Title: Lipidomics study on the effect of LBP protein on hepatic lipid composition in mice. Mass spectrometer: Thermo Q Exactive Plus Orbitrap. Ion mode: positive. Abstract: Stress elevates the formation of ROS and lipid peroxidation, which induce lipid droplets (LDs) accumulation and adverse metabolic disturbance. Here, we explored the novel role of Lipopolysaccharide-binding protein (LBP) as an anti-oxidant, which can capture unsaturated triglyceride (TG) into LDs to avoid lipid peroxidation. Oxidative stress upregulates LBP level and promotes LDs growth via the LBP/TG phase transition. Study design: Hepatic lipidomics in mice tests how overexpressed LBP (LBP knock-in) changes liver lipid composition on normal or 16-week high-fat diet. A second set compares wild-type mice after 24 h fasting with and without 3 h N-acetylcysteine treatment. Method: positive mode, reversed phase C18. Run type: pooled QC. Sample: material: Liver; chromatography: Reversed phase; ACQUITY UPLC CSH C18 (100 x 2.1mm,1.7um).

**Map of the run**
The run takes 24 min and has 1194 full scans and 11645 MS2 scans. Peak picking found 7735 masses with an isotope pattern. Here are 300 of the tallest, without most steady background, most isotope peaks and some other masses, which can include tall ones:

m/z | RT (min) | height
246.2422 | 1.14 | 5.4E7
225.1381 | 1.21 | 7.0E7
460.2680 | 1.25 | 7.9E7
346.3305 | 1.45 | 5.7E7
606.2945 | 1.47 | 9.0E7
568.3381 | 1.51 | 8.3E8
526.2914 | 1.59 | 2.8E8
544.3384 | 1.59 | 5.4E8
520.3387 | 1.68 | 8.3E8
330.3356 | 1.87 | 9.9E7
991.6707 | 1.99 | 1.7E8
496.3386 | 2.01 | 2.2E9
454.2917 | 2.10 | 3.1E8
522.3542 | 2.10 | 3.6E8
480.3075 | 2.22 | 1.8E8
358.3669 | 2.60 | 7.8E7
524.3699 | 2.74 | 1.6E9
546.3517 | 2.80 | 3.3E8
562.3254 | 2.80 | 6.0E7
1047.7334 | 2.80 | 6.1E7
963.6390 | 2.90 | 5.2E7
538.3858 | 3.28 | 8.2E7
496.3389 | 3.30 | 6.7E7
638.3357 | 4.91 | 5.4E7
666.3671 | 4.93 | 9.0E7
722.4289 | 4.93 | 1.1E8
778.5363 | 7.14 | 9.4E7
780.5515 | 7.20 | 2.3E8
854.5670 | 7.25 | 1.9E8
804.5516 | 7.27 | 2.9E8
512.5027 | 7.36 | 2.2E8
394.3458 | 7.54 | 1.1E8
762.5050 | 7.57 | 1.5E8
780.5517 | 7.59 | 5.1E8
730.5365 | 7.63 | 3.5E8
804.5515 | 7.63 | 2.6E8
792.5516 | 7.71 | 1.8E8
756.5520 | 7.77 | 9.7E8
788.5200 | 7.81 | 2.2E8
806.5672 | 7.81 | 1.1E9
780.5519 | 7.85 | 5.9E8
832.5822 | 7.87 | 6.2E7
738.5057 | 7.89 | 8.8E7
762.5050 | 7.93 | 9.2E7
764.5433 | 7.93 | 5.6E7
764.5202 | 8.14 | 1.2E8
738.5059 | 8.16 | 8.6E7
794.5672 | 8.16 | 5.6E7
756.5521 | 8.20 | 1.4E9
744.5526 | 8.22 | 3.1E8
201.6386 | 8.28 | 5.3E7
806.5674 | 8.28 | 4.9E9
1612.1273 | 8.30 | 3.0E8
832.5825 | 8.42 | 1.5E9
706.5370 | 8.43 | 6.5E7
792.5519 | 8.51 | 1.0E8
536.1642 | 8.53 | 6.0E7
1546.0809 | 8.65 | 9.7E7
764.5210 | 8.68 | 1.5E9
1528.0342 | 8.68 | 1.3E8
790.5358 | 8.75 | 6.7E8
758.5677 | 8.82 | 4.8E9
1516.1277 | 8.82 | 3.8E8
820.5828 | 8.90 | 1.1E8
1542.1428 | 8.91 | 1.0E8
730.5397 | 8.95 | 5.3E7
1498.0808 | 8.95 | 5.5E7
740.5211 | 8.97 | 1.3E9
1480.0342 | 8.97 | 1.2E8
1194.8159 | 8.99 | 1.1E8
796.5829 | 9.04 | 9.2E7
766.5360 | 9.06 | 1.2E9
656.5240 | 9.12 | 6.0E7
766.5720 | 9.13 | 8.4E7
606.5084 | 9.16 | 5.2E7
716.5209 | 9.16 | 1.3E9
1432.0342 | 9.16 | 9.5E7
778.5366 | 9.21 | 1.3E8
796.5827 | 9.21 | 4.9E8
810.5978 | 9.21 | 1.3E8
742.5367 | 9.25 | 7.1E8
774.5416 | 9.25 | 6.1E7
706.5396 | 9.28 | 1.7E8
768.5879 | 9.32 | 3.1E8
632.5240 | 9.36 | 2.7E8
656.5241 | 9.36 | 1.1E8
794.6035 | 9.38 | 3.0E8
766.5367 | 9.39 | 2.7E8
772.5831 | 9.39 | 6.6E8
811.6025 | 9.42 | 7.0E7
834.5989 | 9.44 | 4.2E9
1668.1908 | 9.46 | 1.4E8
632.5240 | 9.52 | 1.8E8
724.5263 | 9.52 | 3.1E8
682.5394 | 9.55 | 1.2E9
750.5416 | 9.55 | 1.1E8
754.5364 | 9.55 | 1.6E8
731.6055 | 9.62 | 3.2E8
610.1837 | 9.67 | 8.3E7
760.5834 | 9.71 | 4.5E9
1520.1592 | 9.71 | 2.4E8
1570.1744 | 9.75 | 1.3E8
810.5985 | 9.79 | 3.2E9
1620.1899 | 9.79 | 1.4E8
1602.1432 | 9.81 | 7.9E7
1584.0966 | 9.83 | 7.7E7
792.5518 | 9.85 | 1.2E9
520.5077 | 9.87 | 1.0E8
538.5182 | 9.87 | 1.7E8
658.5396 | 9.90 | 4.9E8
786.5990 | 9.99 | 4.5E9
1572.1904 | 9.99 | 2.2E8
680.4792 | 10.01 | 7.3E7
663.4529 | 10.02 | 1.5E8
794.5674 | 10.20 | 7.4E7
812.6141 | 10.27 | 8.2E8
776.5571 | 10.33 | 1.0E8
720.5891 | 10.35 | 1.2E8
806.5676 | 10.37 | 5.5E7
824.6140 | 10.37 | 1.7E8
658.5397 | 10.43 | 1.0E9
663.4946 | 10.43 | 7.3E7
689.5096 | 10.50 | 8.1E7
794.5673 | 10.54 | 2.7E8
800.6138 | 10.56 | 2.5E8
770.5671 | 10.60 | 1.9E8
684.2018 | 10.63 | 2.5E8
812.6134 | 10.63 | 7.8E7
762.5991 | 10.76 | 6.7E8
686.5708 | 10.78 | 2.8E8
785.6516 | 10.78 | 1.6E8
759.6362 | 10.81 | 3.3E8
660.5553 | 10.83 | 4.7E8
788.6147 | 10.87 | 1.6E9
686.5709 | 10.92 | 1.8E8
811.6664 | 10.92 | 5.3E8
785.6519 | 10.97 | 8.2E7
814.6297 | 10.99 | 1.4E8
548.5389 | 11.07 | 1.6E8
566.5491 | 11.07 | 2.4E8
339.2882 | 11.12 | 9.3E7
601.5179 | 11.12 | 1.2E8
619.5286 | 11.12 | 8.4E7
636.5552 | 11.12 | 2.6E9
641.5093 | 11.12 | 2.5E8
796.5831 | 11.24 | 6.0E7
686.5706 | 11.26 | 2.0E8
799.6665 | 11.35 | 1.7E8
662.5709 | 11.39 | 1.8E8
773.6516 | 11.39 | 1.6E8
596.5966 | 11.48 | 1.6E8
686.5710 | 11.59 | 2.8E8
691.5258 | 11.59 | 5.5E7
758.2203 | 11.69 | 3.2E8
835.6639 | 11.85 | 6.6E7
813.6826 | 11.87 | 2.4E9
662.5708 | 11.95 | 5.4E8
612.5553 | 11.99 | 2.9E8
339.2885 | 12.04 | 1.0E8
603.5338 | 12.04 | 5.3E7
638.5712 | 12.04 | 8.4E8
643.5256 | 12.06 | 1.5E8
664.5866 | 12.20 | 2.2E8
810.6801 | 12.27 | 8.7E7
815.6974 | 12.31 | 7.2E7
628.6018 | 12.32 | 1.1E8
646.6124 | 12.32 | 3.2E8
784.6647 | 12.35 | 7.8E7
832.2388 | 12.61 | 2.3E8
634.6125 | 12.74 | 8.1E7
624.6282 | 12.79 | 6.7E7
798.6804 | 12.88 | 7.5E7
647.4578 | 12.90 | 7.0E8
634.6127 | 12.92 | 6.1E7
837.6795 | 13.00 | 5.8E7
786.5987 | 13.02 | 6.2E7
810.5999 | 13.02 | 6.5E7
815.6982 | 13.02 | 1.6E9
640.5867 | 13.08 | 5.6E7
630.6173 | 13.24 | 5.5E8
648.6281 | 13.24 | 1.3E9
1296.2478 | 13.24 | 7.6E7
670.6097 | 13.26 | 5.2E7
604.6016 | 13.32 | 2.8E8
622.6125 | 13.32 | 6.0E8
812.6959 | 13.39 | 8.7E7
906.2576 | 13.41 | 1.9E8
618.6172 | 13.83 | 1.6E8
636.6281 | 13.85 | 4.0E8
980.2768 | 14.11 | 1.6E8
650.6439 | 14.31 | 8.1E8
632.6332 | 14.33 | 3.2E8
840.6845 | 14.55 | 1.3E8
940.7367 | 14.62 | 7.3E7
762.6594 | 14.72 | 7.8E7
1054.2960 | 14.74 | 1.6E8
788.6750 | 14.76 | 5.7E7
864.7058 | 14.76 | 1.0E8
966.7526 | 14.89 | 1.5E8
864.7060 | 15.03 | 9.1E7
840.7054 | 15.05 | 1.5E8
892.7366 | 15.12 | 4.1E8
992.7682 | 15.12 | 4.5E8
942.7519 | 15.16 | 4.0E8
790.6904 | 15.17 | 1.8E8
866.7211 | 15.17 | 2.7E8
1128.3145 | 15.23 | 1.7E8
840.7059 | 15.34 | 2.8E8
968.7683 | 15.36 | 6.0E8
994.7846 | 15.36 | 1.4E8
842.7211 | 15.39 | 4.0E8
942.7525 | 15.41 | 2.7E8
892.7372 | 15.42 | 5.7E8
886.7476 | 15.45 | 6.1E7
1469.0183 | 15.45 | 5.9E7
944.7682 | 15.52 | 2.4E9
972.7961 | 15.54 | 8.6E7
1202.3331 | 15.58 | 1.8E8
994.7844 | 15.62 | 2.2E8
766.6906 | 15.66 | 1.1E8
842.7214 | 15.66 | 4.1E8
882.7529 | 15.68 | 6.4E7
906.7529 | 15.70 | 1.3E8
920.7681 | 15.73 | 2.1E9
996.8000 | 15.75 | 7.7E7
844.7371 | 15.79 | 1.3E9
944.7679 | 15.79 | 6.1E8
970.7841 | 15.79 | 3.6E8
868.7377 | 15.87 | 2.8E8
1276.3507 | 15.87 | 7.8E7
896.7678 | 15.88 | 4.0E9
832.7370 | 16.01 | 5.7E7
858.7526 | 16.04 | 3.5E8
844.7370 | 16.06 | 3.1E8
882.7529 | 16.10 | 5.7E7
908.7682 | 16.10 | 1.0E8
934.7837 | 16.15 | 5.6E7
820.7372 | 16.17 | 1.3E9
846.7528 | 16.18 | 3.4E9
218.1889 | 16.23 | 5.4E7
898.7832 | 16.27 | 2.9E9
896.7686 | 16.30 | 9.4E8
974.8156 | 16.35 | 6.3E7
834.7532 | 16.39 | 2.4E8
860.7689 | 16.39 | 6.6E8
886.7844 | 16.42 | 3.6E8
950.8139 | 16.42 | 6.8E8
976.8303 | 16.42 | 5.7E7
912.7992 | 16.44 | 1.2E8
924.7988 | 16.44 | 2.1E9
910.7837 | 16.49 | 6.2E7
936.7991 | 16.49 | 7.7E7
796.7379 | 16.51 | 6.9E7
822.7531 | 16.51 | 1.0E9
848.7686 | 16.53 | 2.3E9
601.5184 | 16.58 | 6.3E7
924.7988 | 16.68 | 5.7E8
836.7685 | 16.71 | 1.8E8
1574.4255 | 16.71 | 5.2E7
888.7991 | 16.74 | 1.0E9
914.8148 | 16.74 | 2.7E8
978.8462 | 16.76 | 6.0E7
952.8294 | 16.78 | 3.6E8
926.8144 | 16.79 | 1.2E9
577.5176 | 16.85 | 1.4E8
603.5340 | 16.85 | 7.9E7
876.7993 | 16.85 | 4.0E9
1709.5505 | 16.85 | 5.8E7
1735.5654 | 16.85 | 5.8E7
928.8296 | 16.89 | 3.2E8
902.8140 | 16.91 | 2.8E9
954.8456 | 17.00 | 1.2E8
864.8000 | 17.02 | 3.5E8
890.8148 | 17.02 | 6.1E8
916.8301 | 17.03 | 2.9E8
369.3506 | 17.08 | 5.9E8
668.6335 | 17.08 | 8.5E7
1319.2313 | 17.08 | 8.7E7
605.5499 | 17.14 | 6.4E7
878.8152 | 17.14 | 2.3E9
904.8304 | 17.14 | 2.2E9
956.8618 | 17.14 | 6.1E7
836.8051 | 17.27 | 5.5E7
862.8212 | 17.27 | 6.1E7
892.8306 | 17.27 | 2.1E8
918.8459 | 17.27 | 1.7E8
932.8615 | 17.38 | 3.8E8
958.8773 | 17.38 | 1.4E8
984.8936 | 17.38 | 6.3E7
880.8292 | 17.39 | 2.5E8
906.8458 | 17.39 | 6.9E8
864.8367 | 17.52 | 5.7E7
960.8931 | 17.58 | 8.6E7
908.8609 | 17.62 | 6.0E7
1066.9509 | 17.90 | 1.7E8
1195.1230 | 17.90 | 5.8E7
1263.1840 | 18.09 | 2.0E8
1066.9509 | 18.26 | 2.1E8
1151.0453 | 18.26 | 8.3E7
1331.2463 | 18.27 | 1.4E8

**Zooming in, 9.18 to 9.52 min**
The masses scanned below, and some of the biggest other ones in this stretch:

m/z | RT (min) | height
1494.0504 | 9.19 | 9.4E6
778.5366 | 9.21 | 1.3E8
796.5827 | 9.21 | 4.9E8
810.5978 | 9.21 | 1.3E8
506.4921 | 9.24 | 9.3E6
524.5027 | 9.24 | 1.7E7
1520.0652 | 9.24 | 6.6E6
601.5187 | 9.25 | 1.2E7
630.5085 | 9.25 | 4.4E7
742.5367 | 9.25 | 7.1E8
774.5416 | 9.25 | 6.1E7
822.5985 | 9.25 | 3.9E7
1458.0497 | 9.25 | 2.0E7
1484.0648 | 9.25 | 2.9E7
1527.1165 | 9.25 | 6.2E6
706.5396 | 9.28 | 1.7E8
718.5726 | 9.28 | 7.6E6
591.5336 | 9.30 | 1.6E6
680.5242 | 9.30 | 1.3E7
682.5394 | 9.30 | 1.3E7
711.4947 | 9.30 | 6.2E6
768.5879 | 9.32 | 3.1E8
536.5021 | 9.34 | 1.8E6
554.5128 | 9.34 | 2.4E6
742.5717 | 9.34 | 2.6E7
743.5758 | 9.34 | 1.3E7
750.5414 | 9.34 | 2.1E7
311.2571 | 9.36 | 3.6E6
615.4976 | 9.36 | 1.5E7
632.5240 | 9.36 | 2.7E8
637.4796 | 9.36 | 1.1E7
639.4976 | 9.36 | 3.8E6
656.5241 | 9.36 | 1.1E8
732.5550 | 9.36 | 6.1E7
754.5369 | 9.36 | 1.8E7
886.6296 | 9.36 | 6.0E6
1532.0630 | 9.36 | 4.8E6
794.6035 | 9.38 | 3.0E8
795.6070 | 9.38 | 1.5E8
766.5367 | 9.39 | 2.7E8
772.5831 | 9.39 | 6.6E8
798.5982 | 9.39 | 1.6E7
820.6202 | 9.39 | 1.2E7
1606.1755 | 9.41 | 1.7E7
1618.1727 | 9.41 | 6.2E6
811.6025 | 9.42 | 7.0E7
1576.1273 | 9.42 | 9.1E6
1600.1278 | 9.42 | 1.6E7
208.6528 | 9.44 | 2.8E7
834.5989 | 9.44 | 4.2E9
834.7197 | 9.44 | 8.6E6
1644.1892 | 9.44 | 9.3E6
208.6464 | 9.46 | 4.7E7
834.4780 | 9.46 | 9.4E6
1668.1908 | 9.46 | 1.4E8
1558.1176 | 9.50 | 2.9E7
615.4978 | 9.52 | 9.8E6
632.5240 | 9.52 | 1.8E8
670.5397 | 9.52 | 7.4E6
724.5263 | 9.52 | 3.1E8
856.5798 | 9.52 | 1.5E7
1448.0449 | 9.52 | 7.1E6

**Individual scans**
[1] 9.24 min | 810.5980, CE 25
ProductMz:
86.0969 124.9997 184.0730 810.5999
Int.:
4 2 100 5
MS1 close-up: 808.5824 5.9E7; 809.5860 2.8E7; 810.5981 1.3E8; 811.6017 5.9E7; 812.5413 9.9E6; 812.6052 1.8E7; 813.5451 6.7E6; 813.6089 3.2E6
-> Likely formula C46H84NO8P ([M+H]+, ion C46H85NO8P+). Class: Glycerophospholipids.

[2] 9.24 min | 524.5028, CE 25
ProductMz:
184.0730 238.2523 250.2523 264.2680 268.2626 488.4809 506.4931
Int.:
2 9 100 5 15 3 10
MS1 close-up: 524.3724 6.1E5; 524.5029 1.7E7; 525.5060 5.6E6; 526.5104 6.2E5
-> Likely formula C33H65NO3 ([M+H]+, ion C33H66NO3+). Class: Sphingolipids.

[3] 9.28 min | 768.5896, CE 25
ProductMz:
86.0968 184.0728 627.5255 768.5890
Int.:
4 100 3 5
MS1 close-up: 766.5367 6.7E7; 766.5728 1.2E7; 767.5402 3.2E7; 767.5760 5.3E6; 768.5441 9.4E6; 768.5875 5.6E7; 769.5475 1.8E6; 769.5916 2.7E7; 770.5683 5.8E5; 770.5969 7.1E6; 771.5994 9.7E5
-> Lipid PC O-36:4 (C44H82NO7P, [M+H]+); chains and positions are not fixed.

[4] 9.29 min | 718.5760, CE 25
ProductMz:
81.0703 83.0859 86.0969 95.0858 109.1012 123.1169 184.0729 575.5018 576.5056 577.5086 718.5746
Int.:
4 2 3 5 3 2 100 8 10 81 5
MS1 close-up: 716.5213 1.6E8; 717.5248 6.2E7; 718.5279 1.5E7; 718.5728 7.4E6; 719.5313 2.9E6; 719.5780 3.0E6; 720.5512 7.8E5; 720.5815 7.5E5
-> Likely formula C40H80NO7P ([M+H]+, ion C40H81NO7P+). Class: Glycerophospholipids.

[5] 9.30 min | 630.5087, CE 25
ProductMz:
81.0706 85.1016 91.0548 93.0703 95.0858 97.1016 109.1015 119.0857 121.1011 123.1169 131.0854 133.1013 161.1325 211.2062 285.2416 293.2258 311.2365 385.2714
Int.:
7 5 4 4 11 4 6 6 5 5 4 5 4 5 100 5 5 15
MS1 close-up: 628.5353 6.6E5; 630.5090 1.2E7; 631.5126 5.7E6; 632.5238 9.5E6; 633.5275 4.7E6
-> C39H64O5, seen as [M+NH4]+: DG 14:0_22:6. Chain lengths come from the fragments; sn-positions and double-bond positions are open. (diacylglycerol)

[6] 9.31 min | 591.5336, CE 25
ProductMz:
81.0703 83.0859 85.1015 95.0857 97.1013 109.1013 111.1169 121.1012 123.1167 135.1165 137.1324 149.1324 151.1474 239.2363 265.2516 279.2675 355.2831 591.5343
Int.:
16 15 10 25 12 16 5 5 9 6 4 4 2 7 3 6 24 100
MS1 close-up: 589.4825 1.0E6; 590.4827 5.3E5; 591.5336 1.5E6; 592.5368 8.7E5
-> Likely formula C38H72O5 ([M+H-H2O]+, ion C38H71O4+). Class: Glycerolipids.

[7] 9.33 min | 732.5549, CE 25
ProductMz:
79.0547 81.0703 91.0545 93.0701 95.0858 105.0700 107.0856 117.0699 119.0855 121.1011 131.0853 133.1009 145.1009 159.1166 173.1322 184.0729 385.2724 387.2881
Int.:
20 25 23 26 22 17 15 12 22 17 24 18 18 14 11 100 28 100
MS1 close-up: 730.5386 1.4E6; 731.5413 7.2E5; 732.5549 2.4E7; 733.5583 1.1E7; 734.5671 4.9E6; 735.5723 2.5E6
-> Low-mass fragments fit 131.0853 C10H11+, 95.0858 C7H11+, 93.0701 C7H9+, 91.0545 C7H7+, 81.0703 C6H9+. Possible markers: 91.0545 (benzyl or tropylium).

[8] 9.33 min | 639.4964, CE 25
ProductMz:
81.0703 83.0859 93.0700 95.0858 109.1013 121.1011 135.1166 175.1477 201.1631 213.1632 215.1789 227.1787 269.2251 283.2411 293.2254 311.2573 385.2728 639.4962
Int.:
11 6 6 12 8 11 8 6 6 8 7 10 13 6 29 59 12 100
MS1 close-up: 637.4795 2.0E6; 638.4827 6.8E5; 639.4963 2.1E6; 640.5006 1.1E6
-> Likely formula C41H66O5 ([M+H]+, ion C41H67O5+). Class: Glycerolipids.

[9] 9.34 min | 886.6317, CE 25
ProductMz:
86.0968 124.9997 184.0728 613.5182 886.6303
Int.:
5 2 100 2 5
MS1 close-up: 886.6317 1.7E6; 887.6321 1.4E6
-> Fragments: 184.0728 C5H15NO4P+, 86.0968 C5H12N+. [M+H]+ of PC 44:8, C52H88NO8P (rule-based lipid annotation). Only the total of carbons and double bonds is known.

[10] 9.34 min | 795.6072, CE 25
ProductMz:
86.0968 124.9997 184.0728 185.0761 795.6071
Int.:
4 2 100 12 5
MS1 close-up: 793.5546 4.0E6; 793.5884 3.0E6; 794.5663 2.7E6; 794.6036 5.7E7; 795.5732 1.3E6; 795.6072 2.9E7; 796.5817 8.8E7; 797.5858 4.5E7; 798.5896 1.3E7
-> Likely the lipid PC O-38:5 (C46H84NO7P, [M+H]+). The selected precursor is its M+1 isotope peak.

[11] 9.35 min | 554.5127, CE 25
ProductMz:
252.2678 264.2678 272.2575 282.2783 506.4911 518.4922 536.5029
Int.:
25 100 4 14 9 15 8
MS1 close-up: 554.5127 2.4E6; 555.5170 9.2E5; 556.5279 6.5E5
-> Mass differences fit 2 H2O to 518.4922. Assigned product ions: 536.5029 C34H66NO3+, 518.4922 C34H64NO2+. The ion is C34H68NO4+.

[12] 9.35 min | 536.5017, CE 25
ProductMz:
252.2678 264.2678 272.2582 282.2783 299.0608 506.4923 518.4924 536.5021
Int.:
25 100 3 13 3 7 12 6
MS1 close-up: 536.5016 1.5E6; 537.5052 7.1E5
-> Assigned product ions: 518.4924 C34H64NO2+, 506.4923 C33H64NO2+. Fragments are those of a ceramide. Mass fits Cer 18:1;O2/16:1, C34H65NO3, as [M+H]+. Double-bond positions are not determined.

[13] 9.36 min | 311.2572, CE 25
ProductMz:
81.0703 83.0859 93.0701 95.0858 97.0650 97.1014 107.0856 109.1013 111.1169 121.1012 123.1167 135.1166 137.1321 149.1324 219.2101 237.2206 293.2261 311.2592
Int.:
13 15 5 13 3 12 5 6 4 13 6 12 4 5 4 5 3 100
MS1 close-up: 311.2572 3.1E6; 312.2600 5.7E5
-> Elutes with scan 8, whose fragments include this mass, so it may be a piece broken off in the ion source. Without that clue: Assigned ions: 135.1166 C10H15+, 121.1012 C9H13+, 97.1014 C7H13+, 95.0858 C7H11+, 83.0859 C6H11+, 81.0703 C6H9+. The ion is C19H35O3+. Class: Glycerolipids. May be an in-source fragment.

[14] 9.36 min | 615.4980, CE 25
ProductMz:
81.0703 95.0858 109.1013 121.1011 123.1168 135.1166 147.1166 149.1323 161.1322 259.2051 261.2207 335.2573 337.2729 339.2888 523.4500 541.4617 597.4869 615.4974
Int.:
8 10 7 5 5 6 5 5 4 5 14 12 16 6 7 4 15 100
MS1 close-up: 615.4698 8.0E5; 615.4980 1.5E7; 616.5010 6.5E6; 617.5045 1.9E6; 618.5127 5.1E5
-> Peaks explained: 597.4869 C39H65O4+, 337.2729 C21H37O3+. Ion formula probably C39H67O5+.

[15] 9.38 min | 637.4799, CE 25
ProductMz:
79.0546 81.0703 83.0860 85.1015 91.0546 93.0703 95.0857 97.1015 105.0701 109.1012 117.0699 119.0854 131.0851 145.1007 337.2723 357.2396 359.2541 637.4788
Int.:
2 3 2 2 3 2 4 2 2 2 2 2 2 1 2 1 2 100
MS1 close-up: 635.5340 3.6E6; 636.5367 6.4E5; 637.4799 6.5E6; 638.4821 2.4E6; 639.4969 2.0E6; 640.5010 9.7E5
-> Appears at about the same time as scan 14, and together they fit one molecule, C39H66O5, as [M+H]+ there and [M+Na]+ here. That would make the ion C39H66NaO5+.

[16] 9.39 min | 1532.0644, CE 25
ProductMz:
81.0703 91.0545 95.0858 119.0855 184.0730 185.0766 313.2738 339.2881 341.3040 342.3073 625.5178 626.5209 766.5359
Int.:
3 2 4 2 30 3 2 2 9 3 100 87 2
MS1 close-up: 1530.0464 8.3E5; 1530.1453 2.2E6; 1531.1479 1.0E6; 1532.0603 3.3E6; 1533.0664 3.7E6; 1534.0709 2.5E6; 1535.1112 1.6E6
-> The ion is C86H153N2O16P2+. This ion alone may not settle the call. Some main peaks are unassigned, so the spectrum may be mixed.

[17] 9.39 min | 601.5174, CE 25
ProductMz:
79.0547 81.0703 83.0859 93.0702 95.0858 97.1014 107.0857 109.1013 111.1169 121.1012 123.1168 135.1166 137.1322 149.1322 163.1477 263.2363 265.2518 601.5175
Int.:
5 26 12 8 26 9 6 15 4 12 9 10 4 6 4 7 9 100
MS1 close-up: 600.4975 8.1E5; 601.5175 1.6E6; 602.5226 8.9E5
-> The ion is C39H69O4+. Class: Glycerolipids.

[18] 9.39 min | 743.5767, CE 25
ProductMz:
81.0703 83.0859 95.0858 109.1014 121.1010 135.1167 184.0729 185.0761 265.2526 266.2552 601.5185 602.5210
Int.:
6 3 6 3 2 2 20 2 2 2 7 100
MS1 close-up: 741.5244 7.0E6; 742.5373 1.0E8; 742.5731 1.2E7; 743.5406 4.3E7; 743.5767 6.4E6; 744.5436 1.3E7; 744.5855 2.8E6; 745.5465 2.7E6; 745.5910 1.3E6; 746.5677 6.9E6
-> Likely the lipid PC O-34:3 (C42H80NO7P, [M+H]+). The selected precursor is its M+1 isotope peak. The spectrum may be mixed.

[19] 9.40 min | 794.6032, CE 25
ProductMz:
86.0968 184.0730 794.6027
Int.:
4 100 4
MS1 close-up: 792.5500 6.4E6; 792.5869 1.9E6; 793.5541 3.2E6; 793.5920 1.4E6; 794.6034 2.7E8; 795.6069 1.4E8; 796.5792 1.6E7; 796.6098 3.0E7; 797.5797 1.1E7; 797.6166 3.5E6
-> Likely formula C46H84NO7P ([M+H]+, ion C46H85NO7P+). Class: Glycerophospholipids.

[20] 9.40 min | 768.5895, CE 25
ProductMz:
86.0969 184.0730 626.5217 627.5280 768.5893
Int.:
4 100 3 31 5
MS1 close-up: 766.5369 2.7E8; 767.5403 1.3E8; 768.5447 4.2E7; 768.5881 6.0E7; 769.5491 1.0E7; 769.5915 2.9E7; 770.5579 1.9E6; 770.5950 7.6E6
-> Lipid: PC O-36:4 (C44H82NO7P, [M+H]+).

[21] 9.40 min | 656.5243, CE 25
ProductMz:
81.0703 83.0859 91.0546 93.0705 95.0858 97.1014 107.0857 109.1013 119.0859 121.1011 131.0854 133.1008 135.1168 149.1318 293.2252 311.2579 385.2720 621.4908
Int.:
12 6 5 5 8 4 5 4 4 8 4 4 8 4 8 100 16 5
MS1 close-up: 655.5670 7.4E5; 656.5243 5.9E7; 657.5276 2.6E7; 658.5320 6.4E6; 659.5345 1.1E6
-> Appears at about the same time as scan 8, and together they fit one molecule, C41H66O5, as [M+H]+ there and [M+NH4]+ here. [M+NH4]+ of DG 16:1_22:6, C41H66O5 (rule-based lipid annotation).

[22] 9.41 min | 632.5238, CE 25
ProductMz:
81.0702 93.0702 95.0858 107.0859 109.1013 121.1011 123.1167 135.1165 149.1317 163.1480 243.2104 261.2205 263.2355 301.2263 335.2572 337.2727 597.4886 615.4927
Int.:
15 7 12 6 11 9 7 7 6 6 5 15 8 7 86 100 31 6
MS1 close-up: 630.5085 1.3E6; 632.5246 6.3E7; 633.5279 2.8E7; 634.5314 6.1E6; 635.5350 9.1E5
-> Appears at about the same time as scan 15, and the two masses fit one molecule, C39H66O5, as [M+Na]+ there and [M+NH4]+ here. Assigned ions: 597.4886 C39H65O4+, 335.2572 C21H35O3+, 95.0858 C7H11+, 81.0702 C6H9+. diacylglycerol; DG 18:2_18:3; C39H66O5; [M+NH4]+. Double-bond positions are not determined.

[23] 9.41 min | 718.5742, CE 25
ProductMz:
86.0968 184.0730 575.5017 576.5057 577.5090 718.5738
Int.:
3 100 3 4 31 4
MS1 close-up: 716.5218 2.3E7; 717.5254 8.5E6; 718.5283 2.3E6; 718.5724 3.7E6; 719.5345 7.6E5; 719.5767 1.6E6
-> ether phosphatidylcholine; PC O-32:1; C40H80NO7P; [M+H]+.

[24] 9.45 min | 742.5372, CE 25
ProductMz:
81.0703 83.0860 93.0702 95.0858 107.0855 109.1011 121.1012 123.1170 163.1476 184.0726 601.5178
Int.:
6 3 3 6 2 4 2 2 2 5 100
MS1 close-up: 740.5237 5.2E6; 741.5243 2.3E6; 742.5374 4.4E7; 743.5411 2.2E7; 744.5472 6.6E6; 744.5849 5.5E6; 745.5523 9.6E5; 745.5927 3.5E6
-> Fragments: 601.5178 C39H69O4+, 95.0858 C7H11+, 81.0703 C6H9+. Level 3: PE 36:3 | C41H76NO8P | [M+H]+.

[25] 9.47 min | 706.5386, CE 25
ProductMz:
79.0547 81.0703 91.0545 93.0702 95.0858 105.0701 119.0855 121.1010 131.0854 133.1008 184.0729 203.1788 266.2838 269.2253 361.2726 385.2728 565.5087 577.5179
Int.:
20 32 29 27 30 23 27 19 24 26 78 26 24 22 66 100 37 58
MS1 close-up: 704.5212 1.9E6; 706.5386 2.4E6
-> phosphatidylcholine; PC 30:0; C38H76NO8P; [M+H]+. Sum composition; the individual chains are not resolved.

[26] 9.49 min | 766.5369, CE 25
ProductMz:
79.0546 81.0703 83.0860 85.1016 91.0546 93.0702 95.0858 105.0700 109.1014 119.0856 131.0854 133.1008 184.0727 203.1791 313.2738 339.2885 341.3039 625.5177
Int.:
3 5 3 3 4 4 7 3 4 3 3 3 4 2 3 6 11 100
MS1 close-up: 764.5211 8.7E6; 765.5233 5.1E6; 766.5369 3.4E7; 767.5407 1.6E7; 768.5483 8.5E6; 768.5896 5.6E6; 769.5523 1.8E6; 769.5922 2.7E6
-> Fragments are those of a phosphatidylethanolamine. Mass fits PE 38:5, C43H76NO8P, as [M+H]+. Sum composition; the individual chains are not resolved.

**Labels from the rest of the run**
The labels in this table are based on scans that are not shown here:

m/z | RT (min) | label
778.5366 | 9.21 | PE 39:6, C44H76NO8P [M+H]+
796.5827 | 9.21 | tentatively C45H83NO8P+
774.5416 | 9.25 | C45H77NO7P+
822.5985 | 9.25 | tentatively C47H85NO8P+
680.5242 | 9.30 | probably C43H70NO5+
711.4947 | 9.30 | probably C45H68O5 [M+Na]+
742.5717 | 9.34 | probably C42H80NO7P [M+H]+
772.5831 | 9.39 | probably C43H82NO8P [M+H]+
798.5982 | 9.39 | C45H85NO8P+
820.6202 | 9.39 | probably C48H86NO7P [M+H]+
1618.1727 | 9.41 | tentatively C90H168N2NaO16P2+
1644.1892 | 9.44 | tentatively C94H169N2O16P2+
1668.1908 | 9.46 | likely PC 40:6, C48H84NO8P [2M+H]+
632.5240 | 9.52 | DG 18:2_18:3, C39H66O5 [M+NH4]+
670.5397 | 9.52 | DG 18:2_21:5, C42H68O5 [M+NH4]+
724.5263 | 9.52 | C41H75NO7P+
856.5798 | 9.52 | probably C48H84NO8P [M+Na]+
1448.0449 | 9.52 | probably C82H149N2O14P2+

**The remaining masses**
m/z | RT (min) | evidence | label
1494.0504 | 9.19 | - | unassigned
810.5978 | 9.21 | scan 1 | probably C46H84NO8P [M+H]+
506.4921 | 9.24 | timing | probably [M+H-H2O]+ of the molecule that gives 524.5027 (C33H65NO3)
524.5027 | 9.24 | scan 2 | probably C33H65NO3 [M+H]+
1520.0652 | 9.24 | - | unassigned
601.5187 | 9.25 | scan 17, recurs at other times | C39H69O4+ (perhaps background, or a peak's tail)
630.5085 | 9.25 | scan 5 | putatively DG 14:0_22:6, C39H64O5 [M+NH4]+
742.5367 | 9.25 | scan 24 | PE 36:3, C41H76NO8P [M+H]+
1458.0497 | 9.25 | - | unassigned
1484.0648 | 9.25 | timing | probably [2M+H]+ of the molecule that gives 742.5367 (PE 36:3)
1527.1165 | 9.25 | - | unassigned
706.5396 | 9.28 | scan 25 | PC 30:0, C38H76NO8P [M+H]+
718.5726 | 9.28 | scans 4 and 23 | PC O-32:1, C40H80NO7P [M+H]+
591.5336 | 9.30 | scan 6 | probably C38H72O5 [M+H-H2O]+
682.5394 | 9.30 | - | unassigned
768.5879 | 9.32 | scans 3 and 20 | PC O-36:4, C44H82NO7P [M+H]+
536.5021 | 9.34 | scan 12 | Cer 18:1;O2/16:1, C34H65NO3 [M+H]+
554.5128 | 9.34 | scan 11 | probably C34H68NO4+
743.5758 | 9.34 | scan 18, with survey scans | probably an isotope peak of 742.5717
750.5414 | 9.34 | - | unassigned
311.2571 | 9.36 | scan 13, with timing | C19H35O3+, probably an in-source fragment of the molecule that gives 656.5241 (DG 16:1_22:6)
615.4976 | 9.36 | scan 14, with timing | probably [M+H]+ of the molecule that gives 632.5240 (DG 18:2_18:3)
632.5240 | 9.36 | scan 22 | DG 18:2_18:3, C39H66O5 [M+NH4]+
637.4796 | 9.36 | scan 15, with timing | probably [M+Na]+ of the molecule that gives 632.5240 (DG 18:2_18:3)
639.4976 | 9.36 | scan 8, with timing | probably [M+H]+ of the molecule that gives 656.5241 (DG 16:1_22:6)
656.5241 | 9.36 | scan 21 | DG 16:1_22:6, C41H66O5 [M+NH4]+
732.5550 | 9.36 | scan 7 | unassigned
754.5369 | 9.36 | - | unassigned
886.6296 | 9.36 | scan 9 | PC 44:8, C52H88NO8P [M+H]+
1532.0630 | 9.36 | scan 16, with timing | probably [2M+H]+ of the molecule that gives 766.5367 (PE 38:5)
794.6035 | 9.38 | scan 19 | probably C46H84NO7P [M+H]+
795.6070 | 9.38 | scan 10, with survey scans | probably an isotope peak of 794.6035
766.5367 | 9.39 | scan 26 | PE 38:5, C43H76NO8P [M+H]+
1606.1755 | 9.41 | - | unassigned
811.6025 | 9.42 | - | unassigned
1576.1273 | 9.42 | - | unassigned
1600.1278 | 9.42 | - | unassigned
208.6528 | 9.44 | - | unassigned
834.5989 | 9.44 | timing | probably [M+H]+ of the molecule that gives 1668.1908 (likely PC 40:6)
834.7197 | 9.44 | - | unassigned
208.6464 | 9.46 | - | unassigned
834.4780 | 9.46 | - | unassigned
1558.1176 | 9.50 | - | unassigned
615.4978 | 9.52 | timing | probably [M+H]+ of the molecule that gives 632.5240 (DG 18:2_18:3)

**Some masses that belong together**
- At 9.24 min, 2 masses probably come from one molecule, C33H65NO3: 524.5027 [M+H]+ and 506.4921 [M+H-H2O]+.
- At 9.25 min, 2 masses probably come from one molecule, PE 36:3 (C41H76NO8P): 742.5367 [M+H]+ and 1484.0648 [2M+H]+.
- At 9.36 min, 3 masses probably come from one molecule, DG 18:2_18:3 (C39H66O5): 632.5240 [M+NH4]+, 615.4976 [M+H]+ and 637.4796 [M+Na]+.
- At 9.36 min, 3 masses probably come from one molecule, DG 16:1_22:6 (C41H66O5): 656.5241 [M+NH4]+, 639.4976 [M+H]+ and 311.2571 fragment.
- At 9.39 min, 2 masses probably come from one molecule, PE 38:5 (C43H76NO8P): 766.5367 [M+H]+ and 1532.0630 [2M+H]+.
- At 9.46 min, 2 masses probably come from one molecule, likely PC 40:6 (C48H84NO8P): 1668.1908 [2M+H]+ and 834.5989 [M+H]+.
- At 9.52 min, 2 masses probably come from one molecule, DG 18:2_18:3 (C39H66O5): 632.5240 [M+NH4]+ and 615.4978 [M+H]+.